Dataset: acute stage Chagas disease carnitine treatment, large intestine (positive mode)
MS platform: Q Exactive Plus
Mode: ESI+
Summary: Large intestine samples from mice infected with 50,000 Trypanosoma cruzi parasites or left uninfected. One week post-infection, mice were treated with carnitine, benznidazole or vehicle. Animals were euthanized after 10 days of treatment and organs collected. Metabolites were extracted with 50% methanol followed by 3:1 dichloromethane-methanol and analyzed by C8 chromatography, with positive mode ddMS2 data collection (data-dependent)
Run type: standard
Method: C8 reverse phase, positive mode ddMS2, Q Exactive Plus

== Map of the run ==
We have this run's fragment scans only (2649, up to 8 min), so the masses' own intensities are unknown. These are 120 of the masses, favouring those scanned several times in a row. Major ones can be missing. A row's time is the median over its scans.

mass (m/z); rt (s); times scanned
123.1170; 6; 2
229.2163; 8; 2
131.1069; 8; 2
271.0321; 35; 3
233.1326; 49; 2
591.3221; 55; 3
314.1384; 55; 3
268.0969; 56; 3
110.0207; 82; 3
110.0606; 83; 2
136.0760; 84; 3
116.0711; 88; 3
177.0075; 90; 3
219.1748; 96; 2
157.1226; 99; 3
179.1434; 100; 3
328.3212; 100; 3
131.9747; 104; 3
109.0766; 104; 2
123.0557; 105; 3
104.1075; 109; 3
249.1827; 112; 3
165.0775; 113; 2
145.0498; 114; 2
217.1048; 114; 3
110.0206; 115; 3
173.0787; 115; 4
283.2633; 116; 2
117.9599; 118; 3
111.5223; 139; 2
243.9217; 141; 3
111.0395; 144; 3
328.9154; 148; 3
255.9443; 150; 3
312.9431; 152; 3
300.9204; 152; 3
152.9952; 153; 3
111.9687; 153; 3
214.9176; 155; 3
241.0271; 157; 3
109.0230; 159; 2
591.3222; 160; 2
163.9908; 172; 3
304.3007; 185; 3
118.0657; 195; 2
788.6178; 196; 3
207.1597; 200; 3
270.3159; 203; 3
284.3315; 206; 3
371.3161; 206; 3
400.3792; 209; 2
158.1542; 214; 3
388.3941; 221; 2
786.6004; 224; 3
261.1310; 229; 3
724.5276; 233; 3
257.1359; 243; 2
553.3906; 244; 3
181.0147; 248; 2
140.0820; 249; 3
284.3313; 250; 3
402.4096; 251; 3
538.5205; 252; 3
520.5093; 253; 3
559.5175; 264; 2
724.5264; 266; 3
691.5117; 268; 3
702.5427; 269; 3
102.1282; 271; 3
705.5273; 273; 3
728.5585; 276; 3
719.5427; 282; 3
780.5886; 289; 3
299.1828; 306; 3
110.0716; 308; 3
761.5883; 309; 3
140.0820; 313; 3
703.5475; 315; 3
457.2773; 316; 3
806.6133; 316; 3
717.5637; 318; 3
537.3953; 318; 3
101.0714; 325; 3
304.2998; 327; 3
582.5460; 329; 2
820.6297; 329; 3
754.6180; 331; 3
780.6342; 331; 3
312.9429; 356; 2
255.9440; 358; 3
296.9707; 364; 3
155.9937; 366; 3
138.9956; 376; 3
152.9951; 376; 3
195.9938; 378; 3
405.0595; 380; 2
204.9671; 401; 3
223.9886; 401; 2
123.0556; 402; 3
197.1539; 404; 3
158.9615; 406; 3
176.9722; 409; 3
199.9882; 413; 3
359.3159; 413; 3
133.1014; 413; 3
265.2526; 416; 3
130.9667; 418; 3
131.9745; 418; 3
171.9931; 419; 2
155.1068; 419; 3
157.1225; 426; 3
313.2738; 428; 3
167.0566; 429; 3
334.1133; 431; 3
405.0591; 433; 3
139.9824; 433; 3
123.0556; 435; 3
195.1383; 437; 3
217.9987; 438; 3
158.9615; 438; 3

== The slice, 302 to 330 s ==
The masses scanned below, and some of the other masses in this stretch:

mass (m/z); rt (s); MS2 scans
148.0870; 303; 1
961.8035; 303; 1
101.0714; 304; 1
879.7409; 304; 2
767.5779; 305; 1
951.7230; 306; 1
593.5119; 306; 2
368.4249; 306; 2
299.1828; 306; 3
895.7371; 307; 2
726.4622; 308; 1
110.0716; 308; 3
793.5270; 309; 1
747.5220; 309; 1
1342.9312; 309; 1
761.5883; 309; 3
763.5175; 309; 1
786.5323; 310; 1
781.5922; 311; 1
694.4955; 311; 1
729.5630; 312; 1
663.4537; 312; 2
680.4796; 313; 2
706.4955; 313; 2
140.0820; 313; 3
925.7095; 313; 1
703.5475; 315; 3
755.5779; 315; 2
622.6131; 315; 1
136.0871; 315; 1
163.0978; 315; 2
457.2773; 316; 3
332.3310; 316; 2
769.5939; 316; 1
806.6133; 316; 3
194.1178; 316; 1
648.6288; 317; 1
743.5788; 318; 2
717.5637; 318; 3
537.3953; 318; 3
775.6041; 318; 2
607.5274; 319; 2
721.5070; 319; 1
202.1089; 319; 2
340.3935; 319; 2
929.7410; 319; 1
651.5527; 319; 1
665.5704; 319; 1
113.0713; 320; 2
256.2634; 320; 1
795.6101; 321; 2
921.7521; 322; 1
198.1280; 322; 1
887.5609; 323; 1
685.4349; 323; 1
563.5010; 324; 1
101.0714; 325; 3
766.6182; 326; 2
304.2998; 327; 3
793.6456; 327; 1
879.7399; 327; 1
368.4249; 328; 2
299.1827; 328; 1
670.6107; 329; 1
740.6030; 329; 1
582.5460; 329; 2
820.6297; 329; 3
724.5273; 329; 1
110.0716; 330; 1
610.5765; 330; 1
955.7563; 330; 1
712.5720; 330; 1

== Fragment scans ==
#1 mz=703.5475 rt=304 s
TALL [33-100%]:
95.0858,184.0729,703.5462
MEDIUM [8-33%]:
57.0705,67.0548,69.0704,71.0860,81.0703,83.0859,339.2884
Ion formula C39H77NO7P+; adduct and structure open. Class: Glycerophospholipids. What was isolated is the M+1 isotope of that ion.

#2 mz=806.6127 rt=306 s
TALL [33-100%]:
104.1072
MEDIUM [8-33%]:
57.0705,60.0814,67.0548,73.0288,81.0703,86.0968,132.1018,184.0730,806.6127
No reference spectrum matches. No formula scored well. Low-mass fragments fit 104.1072 C5H14NO+, 86.0968 C5H12N+, 81.0703 C6H9+, 73.0288 C3H5O2+, 67.0548 C5H7+, 60.0814 C3H10N+, 57.0705 C4H9+. Commonly read as 104.1072 (choline), though other structures fit.

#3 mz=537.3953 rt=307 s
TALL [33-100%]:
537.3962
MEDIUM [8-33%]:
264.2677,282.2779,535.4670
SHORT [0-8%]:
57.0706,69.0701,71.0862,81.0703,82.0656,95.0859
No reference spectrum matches. No formula scored well. Low-mass fragments fit 95.0859 C7H11+, 82.0656 C5H8N+, 81.0703 C6H9+, 71.0862 C5H11+, 69.0701 C5H9+, 57.0706 C4H9+.

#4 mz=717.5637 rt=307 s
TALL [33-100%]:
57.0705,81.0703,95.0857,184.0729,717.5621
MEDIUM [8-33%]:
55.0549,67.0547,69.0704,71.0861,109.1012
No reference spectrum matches. No formula scored well. Low-mass fragments fit 109.1012 C8H13+, 95.0857 C7H11+, 81.0703 C6H9+, 71.0861 C5H11+, 69.0704 C5H9+, 67.0547 C5H7+, 57.0705 C4H9+, 55.0549 C4H7+.

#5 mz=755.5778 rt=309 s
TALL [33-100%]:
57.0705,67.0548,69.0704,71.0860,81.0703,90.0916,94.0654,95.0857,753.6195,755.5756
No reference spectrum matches. Formula candidates: C42H79N2O9+, score 0.43. Low-mass fragments fit 95.0857 C7H11+, 94.0654 C6H8N+, 90.0916 C4H12NO+, 81.0703 C6H9+, 71.0860 C5H11+, 69.0704 C5H9+, 67.0548 C5H7+, 57.0705 C4H9+.

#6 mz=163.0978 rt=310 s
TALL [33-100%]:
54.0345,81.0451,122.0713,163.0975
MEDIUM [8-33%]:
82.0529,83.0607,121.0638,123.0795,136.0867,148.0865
Ion formula C8H11N4+; adduct and structure open.
Fragment ions: 163.0975: C8H11N4+ (precursor); 136.0867: C7H10N3+ (HCN lost); 123.0795: C6H9N3+•; 122.0713: C6H8N3+ (C2H3N lost); 121.0638: C6H7N3+•; 83.0607: C4H7N2+ (C4H4N2 lost); 81.0451: C4H5N2+ (C4H6N2 lost); 54.0345: C3H4N+

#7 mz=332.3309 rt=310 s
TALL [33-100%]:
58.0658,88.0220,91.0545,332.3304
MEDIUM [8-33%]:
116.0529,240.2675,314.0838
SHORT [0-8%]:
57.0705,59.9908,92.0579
[M]+ of C23H42N; probably Benzyl-dimethyl-tetradecylammonium, CCCCCCCCCCCCCC[N+](C)(C)Cc1ccccc1 or a near isomer. Class: Benzene and substituted derivatives.
Fragment ions: 332.3304: C23H42N+ (precursor); 91.0545: C7H7+; 58.0658: C3H8N+

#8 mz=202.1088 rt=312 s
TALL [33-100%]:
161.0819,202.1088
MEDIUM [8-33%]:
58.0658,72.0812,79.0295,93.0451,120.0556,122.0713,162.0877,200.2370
Ion formula C10H12N5+; adduct and structure open.
Fragment ions: 202.1088: C10H12N5+ (precursor); 161.0819: C8H9N4+ (C2H3N lost); 122.0713: C6H8N3+ (C4H4N2 lost); 120.0556: C6H6N3+ (C4H6N2 lost); 93.0451: C5H5N2+; 79.0295: C4H3N2+; 58.0658: C3H8N+

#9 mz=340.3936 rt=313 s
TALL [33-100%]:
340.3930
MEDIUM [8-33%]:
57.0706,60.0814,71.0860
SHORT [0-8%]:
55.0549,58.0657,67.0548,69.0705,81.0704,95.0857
Ion formula C23H50N+; adduct and structure open.
Fragment ions: 340.3930: C23H50N+ (precursor); 71.0860: C5H11+; 69.0705: C5H9+; 60.0814: C3H10N+; 58.0657: C3H8N+; 57.0706: C4H9+; 55.0549: C4H7+

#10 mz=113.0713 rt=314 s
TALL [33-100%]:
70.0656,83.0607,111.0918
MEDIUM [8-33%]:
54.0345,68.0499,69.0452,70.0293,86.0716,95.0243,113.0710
C5H9N2O+; most likely C5H8N2O as [M+H]+. No structure assigned.
Candidates for C5H8N2O [M+H]+, with the chance of each: 2H-pyrimidin-1-ylmethanol, OCN1C=CC=NC1 (0.05); 3-(2-oxoethylamino)propanenitrile, N#CCCNCC=O (0.05); something else (0.90)
Fragment ions: 113.0710: C5H9N2O+ (precursor); 83.0607: C4H7N2+ (CH2O lost); 70.0656: C4H8N+ (HNCO lost); 70.0293: C3H4NO+ (C2H5N lost); 69.0452: C3H5N2+ (C2H4O lost); 68.0499: C4H6N+ (CH3NO lost); 54.0345: C3H4N+ (C2H5NO lost)

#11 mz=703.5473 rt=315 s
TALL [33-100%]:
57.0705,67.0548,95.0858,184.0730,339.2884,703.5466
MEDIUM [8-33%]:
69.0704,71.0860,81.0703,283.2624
Likely the lipid PE O-34:2 (C39H76NO7P, [M+H]+). What was isolated is the M+1 isotope of that ion.

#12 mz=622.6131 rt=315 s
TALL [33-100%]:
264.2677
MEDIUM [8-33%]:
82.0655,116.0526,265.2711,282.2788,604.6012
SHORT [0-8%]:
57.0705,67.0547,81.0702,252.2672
The fragments point to ceramide: Cer 18:1;O2/22:0, C40H79NO3, [M+H]+. Double-bond positions are not determined.
Fragment ions: 604.6012: C40H78NO2+ (H2O lost); 282.2788: C18H36NO+; 82.0655: C5H8N+; 81.0702: C6H9+; 67.0547: C5H7+; 57.0705: C4H9+

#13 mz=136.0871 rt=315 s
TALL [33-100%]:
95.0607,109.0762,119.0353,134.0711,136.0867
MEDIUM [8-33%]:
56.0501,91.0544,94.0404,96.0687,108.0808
Ion formula C7H10N3+; adduct and structure open.
Fragment ions: 136.0867: C7H10N3+ (precursor); 109.0762: C6H9N2+ (HCN lost); 95.0607: C5H7N2+ (C2H3N lost); 94.0404: C4H4N3+ (C3H6 lost); 56.0501: C3H6N+ (C4H4N2 lost)

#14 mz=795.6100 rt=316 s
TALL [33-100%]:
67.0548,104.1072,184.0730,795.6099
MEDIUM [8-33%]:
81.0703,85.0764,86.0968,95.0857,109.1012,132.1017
Tentatively the lipid PC O-38:5 (C46H84NO7P, [M+H]+). What was isolated is the M+1 isotope of that ion.

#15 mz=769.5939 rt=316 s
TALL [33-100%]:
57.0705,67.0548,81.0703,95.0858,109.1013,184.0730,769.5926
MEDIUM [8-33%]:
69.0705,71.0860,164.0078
Likely the lipid PC O-36:4 (C44H82NO7P, [M+H]+). What was isolated is the M+1 isotope of that ion.

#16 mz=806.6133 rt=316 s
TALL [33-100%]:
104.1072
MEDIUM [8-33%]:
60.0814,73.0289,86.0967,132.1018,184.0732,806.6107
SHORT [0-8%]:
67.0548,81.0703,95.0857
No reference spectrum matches. No formula scored well. Low-mass fragments fit 104.1072 C5H14NO+, 95.0857 C7H11+, 86.0967 C5H12N+, 81.0703 C6H9+, 73.0289 C3H5O2+, 67.0548 C5H7+, 60.0814 C3H10N+. Commonly read as 104.1072 (choline), though other structures fit.

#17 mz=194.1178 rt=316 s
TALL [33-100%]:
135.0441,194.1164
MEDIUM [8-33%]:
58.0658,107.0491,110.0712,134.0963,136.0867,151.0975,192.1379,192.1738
C11H16NO2+; most likely C11H15NO2 as [M+H]+. No structure assigned.
Fragment ions: 194.1164: C11H16NO2+ (precursor); 135.0441: C8H7O2+ (C3H9N lost); 134.0963: C9H12N+ (C2H4O2 lost); 107.0491: C7H7O+ (C4H9NO lost); 58.0658: C3H8N+

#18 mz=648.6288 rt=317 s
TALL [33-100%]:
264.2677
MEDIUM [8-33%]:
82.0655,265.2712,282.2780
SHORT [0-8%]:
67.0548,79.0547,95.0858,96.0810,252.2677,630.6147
Level 3: Cer 18:1;O2/24:1 | C42H81NO3 | [M+H]+. Double-bond positions are not determined.
Fragment ions: 96.0810: C6H10N+; 95.0858: C7H11+; 82.0655: C5H8N+; 79.0547: C6H7+; 67.0548: C5H7+

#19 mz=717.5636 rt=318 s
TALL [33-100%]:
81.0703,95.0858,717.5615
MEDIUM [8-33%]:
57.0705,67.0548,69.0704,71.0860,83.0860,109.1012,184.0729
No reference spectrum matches. Formula candidates: C39H77N2O9+, score 0.27. Low-mass fragments fit 109.1012 C8H13+, 95.0858 C7H11+, 83.0860 C6H11+, 81.0703 C6H9+, 71.0860 C5H11+, 69.0704 C5H9+, 67.0548 C5H7+, 57.0705 C4H9+.

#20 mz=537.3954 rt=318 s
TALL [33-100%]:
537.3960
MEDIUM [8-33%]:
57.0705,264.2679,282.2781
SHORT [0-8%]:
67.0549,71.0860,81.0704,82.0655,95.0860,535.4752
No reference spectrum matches. No formula scored well. Low-mass fragments fit 95.0860 C7H11+, 82.0655 C5H8N+, 81.0704 C6H9+, 71.0860 C5H11+, 67.0549 C5H7+, 57.0705 C4H9+.

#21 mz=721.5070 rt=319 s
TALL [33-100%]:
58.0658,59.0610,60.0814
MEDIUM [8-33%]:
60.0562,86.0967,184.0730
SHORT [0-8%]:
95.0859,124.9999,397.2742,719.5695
Best ion formula, uncertain: C44H70N2O4P+. This ion alone may not settle the call.
Fragment ions: 184.0730: C5H15NO4P+; 124.9999: C2H6O4P+; 95.0859: C7H11+; 86.0967: C5H12N+; 60.0814: C3H10N+; 59.0610: C2H7N2+; 58.0658: C3H8N+

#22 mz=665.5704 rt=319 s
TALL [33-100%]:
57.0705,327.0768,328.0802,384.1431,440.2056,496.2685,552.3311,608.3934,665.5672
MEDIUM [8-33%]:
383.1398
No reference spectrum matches. No formula scored well. Low-mass fragments fit 57.0705 C4H9+.

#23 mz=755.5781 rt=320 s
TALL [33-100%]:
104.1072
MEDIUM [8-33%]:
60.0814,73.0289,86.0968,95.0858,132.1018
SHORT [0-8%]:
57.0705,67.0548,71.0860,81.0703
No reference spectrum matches. Formula candidates: C42H79N2O9+, score 0.50. Under C42H79N2O9+: peaks explained: 132.1018 C6H14NO2+, 104.1072 C5H14NO+, 95.0858 C7H11+, 86.0968 C5H12N+, 81.0703 C6H9+, 73.0289 C3H5O2+, 71.0860 C5H11+, 67.0548 C5H7+, 60.0814 C3H10N+, 57.0705 C4H9+.

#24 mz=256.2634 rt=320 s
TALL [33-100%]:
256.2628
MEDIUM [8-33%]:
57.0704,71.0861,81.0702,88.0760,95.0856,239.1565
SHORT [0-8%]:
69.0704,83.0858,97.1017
Ion formula C16H34NO+; adduct and structure open.
Fragment ions: 256.2628: C16H34NO+ (precursor); 97.1017: C7H13+; 95.0856: C7H11+; 88.0760: C4H10NO+; 83.0858: C6H11+; 81.0702: C6H9+; 71.0861: C5H11+; 69.0704: C5H9+; 57.0704: C4H9+

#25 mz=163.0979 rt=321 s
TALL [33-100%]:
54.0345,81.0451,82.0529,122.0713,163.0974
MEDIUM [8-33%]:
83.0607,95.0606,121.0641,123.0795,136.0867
Ion formula C8H11N4+; adduct and structure open.
Fragment ions: 163.0974: C8H11N4+ (precursor); 136.0867: C7H10N3+ (HCN lost); 123.0795: C6H9N3+•; 122.0713: C6H8N3+ (C2H3N lost); 121.0641: C6H7N3+•; 95.0606: C5H7N2+ (C3H4N2 lost); 83.0607: C4H7N2+ (C4H4N2 lost); 81.0451: C4H5N2+ (C4H6N2 lost); 54.0345: C3H4N+

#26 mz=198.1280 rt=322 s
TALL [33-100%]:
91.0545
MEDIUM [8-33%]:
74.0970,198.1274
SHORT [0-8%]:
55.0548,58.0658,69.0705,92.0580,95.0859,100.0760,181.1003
Ion formula C14H16N+; adduct and structure open. Class: Benzene and substituted derivatives.
Fragment ions: 198.1274: C14H16N+ (precursor); 95.0859: C7H11+; 91.0545: C7H7+; 69.0705: C5H9+; 58.0658: C3H8N+; 55.0548: C4H7+

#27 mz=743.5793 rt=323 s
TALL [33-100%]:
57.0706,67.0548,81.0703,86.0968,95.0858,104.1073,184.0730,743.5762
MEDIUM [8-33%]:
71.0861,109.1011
Tentatively the lipid PC O-34:3 (C42H80NO7P, [M+H]+). What was isolated is the M+1 isotope of that ion.

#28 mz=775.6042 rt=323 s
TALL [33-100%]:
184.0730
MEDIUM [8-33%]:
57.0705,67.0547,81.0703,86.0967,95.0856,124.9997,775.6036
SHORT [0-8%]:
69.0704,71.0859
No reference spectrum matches. No formula scored well. Low-mass fragments fit 95.0856 C7H11+, 86.0967 C5H12N+, 81.0703 C6H9+, 71.0859 C5H11+, 69.0704 C5H9+, 67.0547 C5H7+, 57.0705 C4H9+.

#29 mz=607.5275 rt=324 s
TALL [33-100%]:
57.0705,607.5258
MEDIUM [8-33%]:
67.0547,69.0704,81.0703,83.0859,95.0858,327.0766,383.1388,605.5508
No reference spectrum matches. No formula scored well. Low-mass fragments fit 95.0858 C7H11+, 83.0859 C6H11+, 81.0703 C6H9+, 69.0704 C5H9+, 67.0547 C5H7+, 57.0705 C4H9+.

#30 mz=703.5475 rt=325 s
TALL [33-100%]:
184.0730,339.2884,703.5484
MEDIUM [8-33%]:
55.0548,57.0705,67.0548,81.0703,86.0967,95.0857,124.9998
Ion formula C39H77NO7P+; adduct and structure open. What was isolated is the M+1 isotope of that ion.

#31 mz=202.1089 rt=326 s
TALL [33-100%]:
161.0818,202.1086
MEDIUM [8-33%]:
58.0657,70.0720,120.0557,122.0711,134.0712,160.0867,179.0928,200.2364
Best ion formula, uncertain: C10H12N5+. A better scan would help confirm this.
Fragment ions: 202.1086: C10H12N5+ (precursor); 161.0818: C8H9N4+ (C2H3N lost); 160.0867: C9H10N3+ (CH2N2 lost); 134.0712: C7H8N3+ (C3H4N2 lost); 122.0711: C6H8N3+ (C4H4N2 lost); 120.0557: C6H6N3+ (C4H6N2 lost); 58.0657: C3H8N+

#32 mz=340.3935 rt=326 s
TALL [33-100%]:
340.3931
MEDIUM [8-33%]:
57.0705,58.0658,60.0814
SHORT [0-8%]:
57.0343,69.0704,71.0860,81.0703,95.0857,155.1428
Ion formula C23H50N+; adduct and structure open. Class: Organonitrogen compounds.
Fragment ions: 340.3931: C23H50N+ (precursor); 71.0860: C5H11+; 69.0704: C5H9+; 60.0814: C3H10N+; 58.0658: C3H8N+; 57.0705: C4H9+

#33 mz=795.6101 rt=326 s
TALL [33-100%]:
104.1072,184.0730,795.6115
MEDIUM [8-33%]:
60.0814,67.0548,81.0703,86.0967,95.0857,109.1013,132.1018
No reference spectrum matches. No formula scored well. Low-mass fragments fit 109.1013 C8H13+, 104.1072 C5H14NO+, 95.0857 C7H11+, 86.0967 C5H12N+, 81.0703 C6H9+, 67.0548 C5H7+, 60.0814 C3H10N+. Commonly read as 104.1072 (choline), though other structures fit.

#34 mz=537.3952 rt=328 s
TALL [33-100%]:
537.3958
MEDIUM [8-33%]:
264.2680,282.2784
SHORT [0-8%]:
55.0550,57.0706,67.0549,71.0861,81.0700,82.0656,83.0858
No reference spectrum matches. No formula scored well. Low-mass fragments fit 83.0858 C6H11+, 82.0656 C5H8N+, 81.0700 C6H9+, 71.0861 C5H11+, 67.0549 C5H7+, 57.0706 C4H9+, 55.0550 C4H7+.

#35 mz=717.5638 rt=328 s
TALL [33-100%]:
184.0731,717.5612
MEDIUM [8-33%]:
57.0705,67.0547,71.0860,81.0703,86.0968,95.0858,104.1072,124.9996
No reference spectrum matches. No formula scored well. Low-mass fragments fit 104.1072 C5H14NO+, 95.0858 C7H11+, 86.0968 C5H12N+, 81.0703 C6H9+, 71.0860 C5H11+, 67.0547 C5H7+, 57.0705 C4H9+. Commonly read as 104.1072 (choline), though other structures fit.

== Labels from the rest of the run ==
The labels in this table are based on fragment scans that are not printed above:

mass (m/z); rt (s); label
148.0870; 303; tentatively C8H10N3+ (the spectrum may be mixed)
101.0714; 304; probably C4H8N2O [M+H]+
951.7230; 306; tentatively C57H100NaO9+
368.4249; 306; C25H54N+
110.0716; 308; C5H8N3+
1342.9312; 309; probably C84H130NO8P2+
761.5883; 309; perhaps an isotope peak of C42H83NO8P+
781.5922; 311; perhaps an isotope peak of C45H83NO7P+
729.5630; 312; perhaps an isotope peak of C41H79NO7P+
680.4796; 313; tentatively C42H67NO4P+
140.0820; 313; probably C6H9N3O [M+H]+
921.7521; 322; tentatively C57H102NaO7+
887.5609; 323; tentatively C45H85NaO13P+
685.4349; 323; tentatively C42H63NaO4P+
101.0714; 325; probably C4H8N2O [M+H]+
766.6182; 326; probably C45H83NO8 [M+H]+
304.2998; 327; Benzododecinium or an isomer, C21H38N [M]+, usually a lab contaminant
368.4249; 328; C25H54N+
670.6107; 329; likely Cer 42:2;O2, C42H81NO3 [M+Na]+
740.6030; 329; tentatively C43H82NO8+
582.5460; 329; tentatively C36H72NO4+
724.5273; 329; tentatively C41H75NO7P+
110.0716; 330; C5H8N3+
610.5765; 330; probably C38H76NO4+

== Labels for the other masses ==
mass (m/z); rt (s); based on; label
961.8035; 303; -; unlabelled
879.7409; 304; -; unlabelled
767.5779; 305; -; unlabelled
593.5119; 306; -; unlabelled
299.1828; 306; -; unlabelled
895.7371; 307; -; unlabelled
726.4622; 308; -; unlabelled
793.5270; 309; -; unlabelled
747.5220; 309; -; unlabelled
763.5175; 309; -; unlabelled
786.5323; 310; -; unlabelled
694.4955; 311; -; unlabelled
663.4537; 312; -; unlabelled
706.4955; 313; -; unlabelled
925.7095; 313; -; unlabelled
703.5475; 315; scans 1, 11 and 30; perhaps an isotope peak of C39H77NO7P+
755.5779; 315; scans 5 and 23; unlabelled
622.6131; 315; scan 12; Cer 18:1;O2/22:0, C40H79NO3 [M+H]+
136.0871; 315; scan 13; C7H10N3+
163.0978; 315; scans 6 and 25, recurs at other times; C8H11N4+ (perhaps background, or a peak's tail)
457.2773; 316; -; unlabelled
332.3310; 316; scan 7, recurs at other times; likely Benzyl-dimethyl-tetradecylammonium or an isomer, C23H42N [M]+, usually a lab contaminant (perhaps background, or a peak's tail)
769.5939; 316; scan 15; perhaps an isotope peak of C44H83NO7P+
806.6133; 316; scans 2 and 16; unlabelled
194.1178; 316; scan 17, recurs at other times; probably C11H15NO2 [M+H]+ (perhaps background, or a peak's tail)
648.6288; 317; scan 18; Cer 18:1;O2/24:1, C42H81NO3 [M+H]+
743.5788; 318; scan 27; perhaps an isotope peak of C42H81NO7P+
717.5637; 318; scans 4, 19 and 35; unlabelled
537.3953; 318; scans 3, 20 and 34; unlabelled
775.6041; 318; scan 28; unlabelled
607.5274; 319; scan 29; unlabelled
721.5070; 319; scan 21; tentatively C44H70N2O4P+
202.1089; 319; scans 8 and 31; C10H12N5+
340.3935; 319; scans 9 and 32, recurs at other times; C23H50N+ (perhaps background, or a peak's tail)
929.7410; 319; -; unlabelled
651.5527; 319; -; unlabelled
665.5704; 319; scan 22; unlabelled
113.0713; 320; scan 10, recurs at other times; probably C5H8N2O [M+H]+ (perhaps background, or a peak's tail)
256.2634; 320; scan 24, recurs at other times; C16H34NO+ (perhaps background, or a peak's tail)
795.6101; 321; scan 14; perhaps an isotope peak of C46H85NO7P+
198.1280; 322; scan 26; C14H16N+
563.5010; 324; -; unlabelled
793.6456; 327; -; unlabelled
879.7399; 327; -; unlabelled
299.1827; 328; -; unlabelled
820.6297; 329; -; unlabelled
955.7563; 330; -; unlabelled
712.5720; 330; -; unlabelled